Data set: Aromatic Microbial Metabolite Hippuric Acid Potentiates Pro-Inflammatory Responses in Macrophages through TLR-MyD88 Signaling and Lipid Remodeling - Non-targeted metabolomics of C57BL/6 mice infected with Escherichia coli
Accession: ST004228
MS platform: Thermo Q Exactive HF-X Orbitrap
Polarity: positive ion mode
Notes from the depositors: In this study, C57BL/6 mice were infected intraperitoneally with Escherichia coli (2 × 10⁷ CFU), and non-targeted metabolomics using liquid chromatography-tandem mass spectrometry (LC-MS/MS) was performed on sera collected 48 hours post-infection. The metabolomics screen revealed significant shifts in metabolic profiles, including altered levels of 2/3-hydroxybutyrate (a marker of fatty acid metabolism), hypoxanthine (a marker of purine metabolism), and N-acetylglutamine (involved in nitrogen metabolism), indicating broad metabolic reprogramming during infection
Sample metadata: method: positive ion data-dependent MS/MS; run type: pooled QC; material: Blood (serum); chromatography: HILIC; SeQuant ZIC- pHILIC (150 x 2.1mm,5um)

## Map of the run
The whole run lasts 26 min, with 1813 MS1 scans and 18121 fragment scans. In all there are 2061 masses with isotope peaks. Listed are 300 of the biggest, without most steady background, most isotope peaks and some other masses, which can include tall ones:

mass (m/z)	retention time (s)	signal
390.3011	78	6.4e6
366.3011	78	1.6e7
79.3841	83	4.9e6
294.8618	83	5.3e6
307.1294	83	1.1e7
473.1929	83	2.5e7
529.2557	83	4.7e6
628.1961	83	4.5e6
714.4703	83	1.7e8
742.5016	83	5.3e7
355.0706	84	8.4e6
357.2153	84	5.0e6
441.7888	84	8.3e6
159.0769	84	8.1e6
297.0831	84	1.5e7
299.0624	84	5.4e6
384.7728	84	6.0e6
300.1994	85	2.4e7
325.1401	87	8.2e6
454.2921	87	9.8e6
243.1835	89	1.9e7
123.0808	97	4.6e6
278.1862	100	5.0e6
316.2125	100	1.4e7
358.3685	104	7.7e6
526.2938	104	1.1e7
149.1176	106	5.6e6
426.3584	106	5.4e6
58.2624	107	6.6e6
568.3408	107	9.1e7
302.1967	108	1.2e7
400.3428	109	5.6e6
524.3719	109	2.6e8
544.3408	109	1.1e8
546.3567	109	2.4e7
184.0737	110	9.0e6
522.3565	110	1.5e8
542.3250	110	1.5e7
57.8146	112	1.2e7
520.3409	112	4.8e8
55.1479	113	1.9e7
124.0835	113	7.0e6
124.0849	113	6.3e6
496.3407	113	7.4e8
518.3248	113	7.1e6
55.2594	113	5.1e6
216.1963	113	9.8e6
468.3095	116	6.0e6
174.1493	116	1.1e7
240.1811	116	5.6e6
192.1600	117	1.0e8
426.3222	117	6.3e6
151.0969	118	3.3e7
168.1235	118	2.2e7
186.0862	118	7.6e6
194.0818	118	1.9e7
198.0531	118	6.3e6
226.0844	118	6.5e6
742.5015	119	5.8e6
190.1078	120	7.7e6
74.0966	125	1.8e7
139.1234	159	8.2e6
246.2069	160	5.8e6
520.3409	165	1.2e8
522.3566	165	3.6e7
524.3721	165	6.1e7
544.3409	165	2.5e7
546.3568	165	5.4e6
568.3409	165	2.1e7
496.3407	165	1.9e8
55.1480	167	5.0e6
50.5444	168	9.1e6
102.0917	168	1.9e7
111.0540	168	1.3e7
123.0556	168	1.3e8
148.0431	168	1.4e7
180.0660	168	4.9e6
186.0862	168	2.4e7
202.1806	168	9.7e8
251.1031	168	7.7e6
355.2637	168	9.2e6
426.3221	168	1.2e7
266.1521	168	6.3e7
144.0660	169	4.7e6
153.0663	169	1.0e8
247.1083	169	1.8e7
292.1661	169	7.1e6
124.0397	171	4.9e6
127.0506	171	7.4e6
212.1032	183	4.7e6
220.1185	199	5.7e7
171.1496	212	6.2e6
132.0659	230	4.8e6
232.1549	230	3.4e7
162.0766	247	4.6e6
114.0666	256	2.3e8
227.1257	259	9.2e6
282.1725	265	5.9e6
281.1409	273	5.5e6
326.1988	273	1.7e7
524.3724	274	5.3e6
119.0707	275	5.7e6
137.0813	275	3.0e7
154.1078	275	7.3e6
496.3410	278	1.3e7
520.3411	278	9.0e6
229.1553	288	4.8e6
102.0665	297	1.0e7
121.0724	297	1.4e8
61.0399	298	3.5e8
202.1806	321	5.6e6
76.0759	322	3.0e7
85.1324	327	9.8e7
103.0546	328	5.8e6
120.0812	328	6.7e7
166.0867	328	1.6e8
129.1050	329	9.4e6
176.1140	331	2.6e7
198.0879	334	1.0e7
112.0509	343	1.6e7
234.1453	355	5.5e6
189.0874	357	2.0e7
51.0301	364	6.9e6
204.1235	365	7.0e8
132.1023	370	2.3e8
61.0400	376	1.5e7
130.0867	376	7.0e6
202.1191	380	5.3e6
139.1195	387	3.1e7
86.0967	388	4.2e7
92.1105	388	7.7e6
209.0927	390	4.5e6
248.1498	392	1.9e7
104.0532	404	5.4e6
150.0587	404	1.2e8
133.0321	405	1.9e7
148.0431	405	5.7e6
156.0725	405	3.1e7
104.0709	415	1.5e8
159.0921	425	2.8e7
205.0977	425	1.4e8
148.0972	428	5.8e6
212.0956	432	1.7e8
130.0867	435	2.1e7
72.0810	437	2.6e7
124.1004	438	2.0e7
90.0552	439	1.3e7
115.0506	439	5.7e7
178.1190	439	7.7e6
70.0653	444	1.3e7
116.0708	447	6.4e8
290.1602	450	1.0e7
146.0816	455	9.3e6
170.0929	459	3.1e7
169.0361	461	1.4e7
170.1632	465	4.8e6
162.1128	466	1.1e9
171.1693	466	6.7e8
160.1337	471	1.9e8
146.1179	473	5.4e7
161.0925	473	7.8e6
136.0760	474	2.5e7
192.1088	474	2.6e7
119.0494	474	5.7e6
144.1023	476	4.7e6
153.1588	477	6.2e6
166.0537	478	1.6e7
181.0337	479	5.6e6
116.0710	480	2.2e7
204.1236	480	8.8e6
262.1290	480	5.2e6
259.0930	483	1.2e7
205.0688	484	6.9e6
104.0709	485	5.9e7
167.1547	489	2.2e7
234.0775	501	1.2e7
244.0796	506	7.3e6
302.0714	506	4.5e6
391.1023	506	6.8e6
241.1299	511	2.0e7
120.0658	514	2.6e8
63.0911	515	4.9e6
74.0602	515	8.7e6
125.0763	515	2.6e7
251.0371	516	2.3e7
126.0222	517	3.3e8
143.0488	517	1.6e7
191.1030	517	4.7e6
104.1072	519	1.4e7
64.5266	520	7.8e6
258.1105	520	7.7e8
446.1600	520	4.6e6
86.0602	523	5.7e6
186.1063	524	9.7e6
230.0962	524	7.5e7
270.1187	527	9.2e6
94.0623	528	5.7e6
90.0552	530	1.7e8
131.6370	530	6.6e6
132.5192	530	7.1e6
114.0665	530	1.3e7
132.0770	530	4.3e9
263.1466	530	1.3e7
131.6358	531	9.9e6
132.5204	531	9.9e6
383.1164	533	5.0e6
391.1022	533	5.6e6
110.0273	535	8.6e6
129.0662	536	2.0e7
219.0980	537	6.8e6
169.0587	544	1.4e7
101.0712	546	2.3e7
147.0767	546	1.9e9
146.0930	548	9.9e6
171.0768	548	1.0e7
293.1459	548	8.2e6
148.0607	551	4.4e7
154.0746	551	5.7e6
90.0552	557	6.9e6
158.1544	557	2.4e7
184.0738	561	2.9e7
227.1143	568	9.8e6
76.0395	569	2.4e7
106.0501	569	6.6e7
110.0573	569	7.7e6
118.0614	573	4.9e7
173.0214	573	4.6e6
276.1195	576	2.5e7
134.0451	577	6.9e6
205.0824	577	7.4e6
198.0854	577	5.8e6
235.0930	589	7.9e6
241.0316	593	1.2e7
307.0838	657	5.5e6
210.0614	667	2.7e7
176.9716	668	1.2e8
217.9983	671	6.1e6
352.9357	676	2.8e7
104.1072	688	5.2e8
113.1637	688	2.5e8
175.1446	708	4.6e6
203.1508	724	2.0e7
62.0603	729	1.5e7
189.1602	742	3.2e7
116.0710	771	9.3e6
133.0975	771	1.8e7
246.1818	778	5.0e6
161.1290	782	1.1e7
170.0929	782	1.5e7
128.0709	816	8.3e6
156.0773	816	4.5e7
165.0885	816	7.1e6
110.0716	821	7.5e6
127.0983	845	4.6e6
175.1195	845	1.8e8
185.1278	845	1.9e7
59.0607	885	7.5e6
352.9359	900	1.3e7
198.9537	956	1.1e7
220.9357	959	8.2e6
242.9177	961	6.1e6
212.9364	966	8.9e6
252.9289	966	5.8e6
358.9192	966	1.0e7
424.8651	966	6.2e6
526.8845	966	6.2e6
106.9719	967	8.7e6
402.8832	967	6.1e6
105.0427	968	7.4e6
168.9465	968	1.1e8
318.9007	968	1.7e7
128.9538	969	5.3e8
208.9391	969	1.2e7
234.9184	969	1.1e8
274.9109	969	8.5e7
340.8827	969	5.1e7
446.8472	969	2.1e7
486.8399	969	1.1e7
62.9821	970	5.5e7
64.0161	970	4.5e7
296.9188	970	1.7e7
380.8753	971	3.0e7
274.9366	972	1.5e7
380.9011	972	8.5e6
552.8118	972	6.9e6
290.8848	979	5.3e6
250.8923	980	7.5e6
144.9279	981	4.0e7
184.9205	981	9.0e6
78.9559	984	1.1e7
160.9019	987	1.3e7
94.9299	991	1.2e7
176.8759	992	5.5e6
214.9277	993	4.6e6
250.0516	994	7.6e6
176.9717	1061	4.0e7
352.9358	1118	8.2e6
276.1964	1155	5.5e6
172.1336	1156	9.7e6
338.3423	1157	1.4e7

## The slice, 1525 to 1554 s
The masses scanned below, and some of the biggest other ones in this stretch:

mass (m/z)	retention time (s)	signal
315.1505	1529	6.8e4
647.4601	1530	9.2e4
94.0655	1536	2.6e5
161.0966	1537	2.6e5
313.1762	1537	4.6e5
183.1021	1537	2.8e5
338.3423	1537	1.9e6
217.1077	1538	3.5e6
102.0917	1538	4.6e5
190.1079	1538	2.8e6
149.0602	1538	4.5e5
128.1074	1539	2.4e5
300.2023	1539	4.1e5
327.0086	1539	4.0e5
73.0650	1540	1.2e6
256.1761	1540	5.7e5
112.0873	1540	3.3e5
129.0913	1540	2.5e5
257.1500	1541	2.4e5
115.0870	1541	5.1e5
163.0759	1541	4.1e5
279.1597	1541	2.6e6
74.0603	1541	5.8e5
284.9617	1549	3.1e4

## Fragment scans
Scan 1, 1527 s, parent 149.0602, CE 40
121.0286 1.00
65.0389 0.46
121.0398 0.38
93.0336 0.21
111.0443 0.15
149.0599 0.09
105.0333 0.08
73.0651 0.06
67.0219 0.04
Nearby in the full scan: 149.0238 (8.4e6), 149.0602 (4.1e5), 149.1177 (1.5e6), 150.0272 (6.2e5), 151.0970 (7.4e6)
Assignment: Fragment formulas: 121.0286 C7H5O2+, 65.0389 C5H5+. Ion formula C9H9O2+; adduct and structure open.
Possible structures for C9H10O3 [M+H-H2O]+ (probability):
Ethyl salicylate, CCOC(=O)c1ccccc1O (23%)
2-Ethoxybenzoic acid, CCOc1ccccc1C(=O)O (3%)
other (74%)

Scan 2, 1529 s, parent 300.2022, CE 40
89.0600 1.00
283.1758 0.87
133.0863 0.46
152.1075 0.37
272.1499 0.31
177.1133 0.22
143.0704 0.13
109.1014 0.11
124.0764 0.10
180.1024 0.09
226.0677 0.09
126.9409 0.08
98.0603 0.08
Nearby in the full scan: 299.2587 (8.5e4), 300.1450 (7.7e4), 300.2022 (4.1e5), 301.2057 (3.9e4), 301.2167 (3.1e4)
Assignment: Ion formula C12H30NO7+; adduct and structure open. Likely class: Organooxygen compounds.

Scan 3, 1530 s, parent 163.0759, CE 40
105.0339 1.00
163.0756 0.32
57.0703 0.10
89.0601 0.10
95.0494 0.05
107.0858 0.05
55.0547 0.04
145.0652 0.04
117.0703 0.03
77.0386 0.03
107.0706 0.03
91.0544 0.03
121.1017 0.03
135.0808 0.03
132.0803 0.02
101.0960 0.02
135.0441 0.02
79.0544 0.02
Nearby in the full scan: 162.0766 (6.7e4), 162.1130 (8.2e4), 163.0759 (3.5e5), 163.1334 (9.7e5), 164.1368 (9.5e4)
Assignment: Ion formula C10H11O2+; adduct and structure open.
Possible structures for C10H10O2 [M+H]+ (probability):
Benzoylacetone, CC(=O)CC(=O)c1ccccc1 (48%)
Allyl benzoate, C=CCOC(=O)c1ccccc1 (10%)
other (42%)

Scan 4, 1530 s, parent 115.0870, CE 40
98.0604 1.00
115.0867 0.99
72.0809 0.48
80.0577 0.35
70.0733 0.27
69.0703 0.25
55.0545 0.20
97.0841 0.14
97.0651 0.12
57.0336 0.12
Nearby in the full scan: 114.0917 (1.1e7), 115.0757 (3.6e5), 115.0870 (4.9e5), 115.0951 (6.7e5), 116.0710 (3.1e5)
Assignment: Precursor loses NH3 to 98.0604, HNCO to 72.0809. Fragments with one fitting formula: 98.0604 C5H8NO+, 72.0809 C4H10N+, 69.0703 C5H9+, 57.0336 C3H5O+, 55.0545 C4H7+. The spectrum may be mixed.

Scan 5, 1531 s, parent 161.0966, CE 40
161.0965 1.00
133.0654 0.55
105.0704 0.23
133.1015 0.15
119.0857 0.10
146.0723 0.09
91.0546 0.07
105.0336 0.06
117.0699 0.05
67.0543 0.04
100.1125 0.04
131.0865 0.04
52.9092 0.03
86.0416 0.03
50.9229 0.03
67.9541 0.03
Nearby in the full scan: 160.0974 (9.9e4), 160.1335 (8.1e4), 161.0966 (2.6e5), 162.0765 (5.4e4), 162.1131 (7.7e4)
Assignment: Assigned product ions: 133.1015 C10H13+, 133.0654 C9H9O+, 119.0857 C9H11+, 105.0704 C8H9+, 105.0336 C7H5O+, 91.0546 C7H7+. Ion formula C11H13O+; adduct and structure open.

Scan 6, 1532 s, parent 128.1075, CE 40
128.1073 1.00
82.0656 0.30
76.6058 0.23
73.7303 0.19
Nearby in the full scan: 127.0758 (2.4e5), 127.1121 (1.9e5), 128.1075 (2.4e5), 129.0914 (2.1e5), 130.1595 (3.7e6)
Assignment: Precursor loses C2H6O to 82.0656. Tentative composition C7H14NO+. May be an in-source fragment.

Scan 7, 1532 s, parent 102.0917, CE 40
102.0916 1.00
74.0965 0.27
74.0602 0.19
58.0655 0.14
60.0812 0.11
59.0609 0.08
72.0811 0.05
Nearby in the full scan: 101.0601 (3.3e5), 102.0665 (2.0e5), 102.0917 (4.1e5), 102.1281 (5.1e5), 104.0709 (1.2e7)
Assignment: Ion formula C5H12NO+; adduct and structure open.

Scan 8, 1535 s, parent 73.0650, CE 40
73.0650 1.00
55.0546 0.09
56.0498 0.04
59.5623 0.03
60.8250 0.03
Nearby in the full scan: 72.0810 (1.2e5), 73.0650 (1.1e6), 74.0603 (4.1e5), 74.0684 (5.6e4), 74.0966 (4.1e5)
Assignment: Precursor loses H2O to 55.0546. C4H9O+; most likely C4H8O as [M+H]+. No structure assigned.

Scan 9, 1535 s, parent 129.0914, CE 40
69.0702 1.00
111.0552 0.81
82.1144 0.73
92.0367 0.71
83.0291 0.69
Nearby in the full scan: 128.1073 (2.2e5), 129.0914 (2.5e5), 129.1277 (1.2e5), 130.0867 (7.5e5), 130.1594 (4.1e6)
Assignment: Precursor loses C2H4O2 to 69.0702. C7H13O2+; most likely C7H12O2 as [M+H]+. No structure assigned. The spectrum may be mixed.

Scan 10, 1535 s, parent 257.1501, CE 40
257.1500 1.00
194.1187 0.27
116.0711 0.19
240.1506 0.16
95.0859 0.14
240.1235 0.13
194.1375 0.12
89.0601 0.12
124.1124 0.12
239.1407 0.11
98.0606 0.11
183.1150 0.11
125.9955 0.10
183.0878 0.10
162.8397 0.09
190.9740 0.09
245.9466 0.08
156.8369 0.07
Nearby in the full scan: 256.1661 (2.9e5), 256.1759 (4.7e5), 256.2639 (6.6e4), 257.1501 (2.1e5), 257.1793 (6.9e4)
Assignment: Precursor loses NH3 to 240.1235, H2O to 239.1407. Tentative composition C12H21N2O4+. A better scan would help confirm this.
Possible structures for C12H20N2O4 [M+H]+ (probability):
2-amino-6-(3-prop-2-ynoxypropanoylamino)hexanoic acid, C#CCOCCC(=O)NCCCCC(N)C(=O)O (13%)
other (87%)

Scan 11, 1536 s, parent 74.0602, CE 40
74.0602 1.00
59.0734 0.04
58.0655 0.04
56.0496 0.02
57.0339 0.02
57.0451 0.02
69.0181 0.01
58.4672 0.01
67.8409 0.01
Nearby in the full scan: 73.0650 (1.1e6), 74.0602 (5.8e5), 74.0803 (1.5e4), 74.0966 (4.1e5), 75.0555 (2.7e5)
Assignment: Precursor loses NH3 to 57.0339, H2O to 56.0496. C3H8NO+; most likely C3H7NO as [M+H]+. No structure assigned.

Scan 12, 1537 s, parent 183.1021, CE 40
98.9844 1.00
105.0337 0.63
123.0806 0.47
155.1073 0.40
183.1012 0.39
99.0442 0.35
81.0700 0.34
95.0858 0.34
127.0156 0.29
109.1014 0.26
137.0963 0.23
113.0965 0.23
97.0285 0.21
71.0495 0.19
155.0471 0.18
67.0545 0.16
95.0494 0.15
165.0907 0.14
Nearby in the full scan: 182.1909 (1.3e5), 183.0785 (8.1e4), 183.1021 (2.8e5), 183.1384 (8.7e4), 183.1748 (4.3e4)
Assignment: Precursor loses CO to 155.1073, CH2O2 to 137.0963, C2H4O2 to 123.0806, C2H2O3 to 109.1014. Fragment formulas: 123.0806 C8H11O+, 105.0337 C7H5O+. Ion formula C10H15O3+; adduct and structure open.

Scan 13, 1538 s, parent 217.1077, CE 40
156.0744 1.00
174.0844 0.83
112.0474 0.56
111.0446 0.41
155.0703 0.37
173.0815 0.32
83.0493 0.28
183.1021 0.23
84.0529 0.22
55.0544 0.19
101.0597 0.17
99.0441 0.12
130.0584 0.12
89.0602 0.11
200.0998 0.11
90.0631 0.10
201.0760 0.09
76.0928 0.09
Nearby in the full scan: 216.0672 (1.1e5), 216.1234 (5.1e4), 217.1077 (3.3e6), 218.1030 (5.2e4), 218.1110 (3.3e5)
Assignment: Precursor loses C6H10O5 to 55.0544. Ion formula C10H17O5+; adduct and structure open. This ion alone may not settle the call. Some main peaks are unassigned, so the spectrum may be mixed.

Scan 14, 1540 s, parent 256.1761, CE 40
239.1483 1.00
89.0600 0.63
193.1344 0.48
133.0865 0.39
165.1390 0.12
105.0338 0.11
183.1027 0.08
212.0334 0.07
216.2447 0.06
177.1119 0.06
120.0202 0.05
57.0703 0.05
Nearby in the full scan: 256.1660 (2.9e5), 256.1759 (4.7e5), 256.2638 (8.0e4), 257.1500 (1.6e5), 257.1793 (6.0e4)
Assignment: Tentative composition C10H26NO6+. The call may need more than this one scan.

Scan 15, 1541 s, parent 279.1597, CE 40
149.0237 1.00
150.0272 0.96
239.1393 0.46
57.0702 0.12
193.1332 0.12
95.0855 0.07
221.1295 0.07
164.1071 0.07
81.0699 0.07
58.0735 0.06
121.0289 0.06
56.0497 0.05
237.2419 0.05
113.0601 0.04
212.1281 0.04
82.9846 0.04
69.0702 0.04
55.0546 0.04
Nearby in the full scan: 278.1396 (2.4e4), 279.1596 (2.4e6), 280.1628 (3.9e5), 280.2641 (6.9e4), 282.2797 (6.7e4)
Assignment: C16H23O4+; most likely C16H22O4 as [M+H]+. No structure assigned. Some main peaks are unassigned, so the spectrum may be mixed.

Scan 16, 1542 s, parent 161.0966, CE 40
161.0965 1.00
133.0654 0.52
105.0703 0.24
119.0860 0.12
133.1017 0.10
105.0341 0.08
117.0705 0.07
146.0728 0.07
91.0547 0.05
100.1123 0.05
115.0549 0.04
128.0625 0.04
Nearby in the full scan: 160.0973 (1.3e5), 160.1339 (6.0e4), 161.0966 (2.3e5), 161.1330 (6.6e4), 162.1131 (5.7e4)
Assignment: Fragment formulas: 133.1017 C10H13+, 133.0654 C9H9O+, 119.0860 C9H11+, 105.0703 C8H9+. Ion formula C11H13O+; adduct and structure open.

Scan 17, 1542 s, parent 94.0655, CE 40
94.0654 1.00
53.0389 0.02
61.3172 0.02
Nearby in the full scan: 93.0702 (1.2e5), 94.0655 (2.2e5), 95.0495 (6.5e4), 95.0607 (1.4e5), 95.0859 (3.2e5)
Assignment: Ion formula C6H8N+; adduct and structure open. May be an in-source fragment.

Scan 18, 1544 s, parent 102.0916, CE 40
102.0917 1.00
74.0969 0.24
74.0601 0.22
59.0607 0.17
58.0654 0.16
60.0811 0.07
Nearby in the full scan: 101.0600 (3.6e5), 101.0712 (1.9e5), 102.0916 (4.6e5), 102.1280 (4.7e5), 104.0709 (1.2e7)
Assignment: Ion formula C5H12NO+; adduct and structure open.

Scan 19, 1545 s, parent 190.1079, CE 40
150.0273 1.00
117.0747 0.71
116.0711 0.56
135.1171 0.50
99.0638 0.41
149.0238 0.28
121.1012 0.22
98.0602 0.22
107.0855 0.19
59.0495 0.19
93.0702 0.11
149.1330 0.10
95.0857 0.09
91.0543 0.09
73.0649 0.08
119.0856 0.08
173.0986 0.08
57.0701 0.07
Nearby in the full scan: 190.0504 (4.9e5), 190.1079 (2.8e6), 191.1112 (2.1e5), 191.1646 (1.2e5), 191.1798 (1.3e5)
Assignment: Fragment formulas: 116.0711 C5H10NO2+, 98.0602 C5H8NO+, 59.0495 C3H7O+. Tentative composition C8H16NO4+. Some main peaks are unassigned, so the spectrum may be mixed.

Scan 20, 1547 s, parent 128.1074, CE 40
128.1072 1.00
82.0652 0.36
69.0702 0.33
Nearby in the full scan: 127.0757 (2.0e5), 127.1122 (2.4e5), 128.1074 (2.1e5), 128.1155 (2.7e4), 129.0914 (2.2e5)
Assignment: Ion formula C7H14NO+; adduct and structure open. This ion alone may not settle the call.

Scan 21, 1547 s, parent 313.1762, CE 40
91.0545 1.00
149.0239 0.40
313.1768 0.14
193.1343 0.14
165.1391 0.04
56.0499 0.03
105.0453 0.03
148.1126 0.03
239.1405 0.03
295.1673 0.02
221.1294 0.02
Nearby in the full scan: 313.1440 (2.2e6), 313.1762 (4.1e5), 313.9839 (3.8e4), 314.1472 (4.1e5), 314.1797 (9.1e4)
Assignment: Tentative formulas, best first: C15H25N2O5+ 0.95. The first would be C15H24N2O5 as [M+H]+. Under C15H25N2O5+: fragments: 193.1343 C11H17N2O+, 149.0239 C8H5O3+, 91.0545 C7H7+. The spectrum may be mixed.

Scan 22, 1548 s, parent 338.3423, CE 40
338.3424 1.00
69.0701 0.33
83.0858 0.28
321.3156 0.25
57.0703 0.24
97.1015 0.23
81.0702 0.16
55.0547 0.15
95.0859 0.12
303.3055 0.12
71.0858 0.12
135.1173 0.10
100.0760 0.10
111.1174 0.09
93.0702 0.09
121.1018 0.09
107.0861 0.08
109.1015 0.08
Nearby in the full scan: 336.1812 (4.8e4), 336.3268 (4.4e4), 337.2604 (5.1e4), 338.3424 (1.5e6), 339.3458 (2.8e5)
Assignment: Precursor loses NH3 to 321.3156, H2O + NH3 to 303.3055. C22H44NO+; most likely C22H43NO as [M+H]+. No structure assigned. Likely class: Fatty Acyls.

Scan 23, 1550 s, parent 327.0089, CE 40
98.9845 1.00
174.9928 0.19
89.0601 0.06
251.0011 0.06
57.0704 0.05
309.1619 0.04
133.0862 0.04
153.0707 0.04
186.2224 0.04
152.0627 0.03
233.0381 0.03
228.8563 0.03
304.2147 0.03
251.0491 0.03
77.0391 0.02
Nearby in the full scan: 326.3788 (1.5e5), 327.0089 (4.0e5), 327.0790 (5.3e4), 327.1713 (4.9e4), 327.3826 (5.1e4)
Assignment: Tentative composition C9H19Cl3O4P+. Likely class: Organic phosphoric acids and derivatives.

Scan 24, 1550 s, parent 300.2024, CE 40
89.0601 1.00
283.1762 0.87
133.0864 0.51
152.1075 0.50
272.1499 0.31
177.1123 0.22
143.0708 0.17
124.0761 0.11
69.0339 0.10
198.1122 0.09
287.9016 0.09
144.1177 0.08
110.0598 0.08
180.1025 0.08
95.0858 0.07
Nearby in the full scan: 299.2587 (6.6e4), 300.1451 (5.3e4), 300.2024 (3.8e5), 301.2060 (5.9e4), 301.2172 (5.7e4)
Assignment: Fragments: 283.1762 C12H27O7+, 152.1075 C9H14NO+, 133.0864 C6H13O3+, 89.0601 C4H9O2+. Ion formula C12H30NO7+; adduct and structure open. Likely class: Organooxygen compounds.

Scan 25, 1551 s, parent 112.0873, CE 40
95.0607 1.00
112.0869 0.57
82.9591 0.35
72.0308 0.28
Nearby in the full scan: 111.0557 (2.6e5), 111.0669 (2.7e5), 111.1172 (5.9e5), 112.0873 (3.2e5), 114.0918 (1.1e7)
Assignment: Precursor loses NH3 to 95.0607. C5H10N3+; most likely C5H9N3 as [M+H]+. No structure assigned.
Possible structures for C5H9N3 [M+H]+ (probability):
Betazole, NCCc1ccn[nH]1 (30%)
Histamine, NCCc1c[nH]cn1 (3%)
other (67%)

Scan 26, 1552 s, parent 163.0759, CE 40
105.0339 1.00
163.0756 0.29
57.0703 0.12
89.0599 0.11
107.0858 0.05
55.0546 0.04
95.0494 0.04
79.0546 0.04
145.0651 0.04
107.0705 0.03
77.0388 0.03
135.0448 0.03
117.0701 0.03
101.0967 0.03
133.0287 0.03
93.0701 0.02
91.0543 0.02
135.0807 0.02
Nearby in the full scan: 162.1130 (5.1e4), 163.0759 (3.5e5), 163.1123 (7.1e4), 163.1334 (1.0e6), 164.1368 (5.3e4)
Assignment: Ion formula C10H11O2+; adduct and structure open.
Possible structures for C10H10O2 [M+H]+ (probability):
Allyl benzoate, C=CCOC(=O)c1ccccc1 (20%)
Benzoylacetone, CC(=O)CC(=O)c1ccccc1 (10%)
cyclopropyl benzoate, O=C(OC1CC1)c1ccccc1 (6%)
other (64%)

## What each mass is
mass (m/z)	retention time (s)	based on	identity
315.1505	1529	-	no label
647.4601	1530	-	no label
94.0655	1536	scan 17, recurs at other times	probably C6H8N+ (perhaps background, or a peak's tail)
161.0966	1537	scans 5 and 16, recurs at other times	C11H13O+ (perhaps background, or a peak's tail)
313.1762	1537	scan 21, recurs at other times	no label (perhaps background, or a peak's tail)
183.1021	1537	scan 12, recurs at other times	C10H15O3+ (perhaps background, or a peak's tail)
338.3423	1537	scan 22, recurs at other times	probably C22H43NO [M+H]+ (perhaps background, or a peak's tail)
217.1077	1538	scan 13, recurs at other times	probably C10H17O5+ (the spectrum may be mixed) (perhaps background, or a peak's tail)
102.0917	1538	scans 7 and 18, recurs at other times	C5H12NO+ (perhaps background, or a peak's tail)
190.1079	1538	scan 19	tentatively C8H16NO4+ (the spectrum may be mixed)
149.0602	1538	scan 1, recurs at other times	C9H9O2+ (perhaps background, or a peak's tail)
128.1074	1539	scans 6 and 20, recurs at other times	tentatively C7H14NO+ (perhaps background, or a peak's tail)
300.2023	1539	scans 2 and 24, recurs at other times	C12H30NO7+ (perhaps background, or a peak's tail)
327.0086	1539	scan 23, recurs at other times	tentatively C9H19Cl3O4P+ (perhaps background, or a peak's tail)
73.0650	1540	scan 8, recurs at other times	probably C4H8O [M+H]+ (perhaps background, or a peak's tail)
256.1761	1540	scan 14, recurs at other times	tentatively C10H26NO6+ (perhaps background, or a peak's tail)
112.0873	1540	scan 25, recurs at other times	probably C5H9N3 [M+H]+ (perhaps background, or a peak's tail)
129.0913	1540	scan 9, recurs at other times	probably C7H12O2 [M+H]+ (the spectrum may be mixed) (perhaps background, or a peak's tail)
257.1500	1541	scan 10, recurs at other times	tentatively C12H21N2O4+ (perhaps background, or a peak's tail)
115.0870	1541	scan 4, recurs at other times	no label (perhaps background, or a peak's tail)
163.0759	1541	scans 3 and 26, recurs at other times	C10H11O2+ (perhaps background, or a peak's tail)
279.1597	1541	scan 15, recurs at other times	probably C16H22O4 [M+H]+ (the spectrum may be mixed) (perhaps background, or a peak's tail)
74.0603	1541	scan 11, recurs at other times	probably C3H7NO [M+H]+ (perhaps background, or a peak's tail)
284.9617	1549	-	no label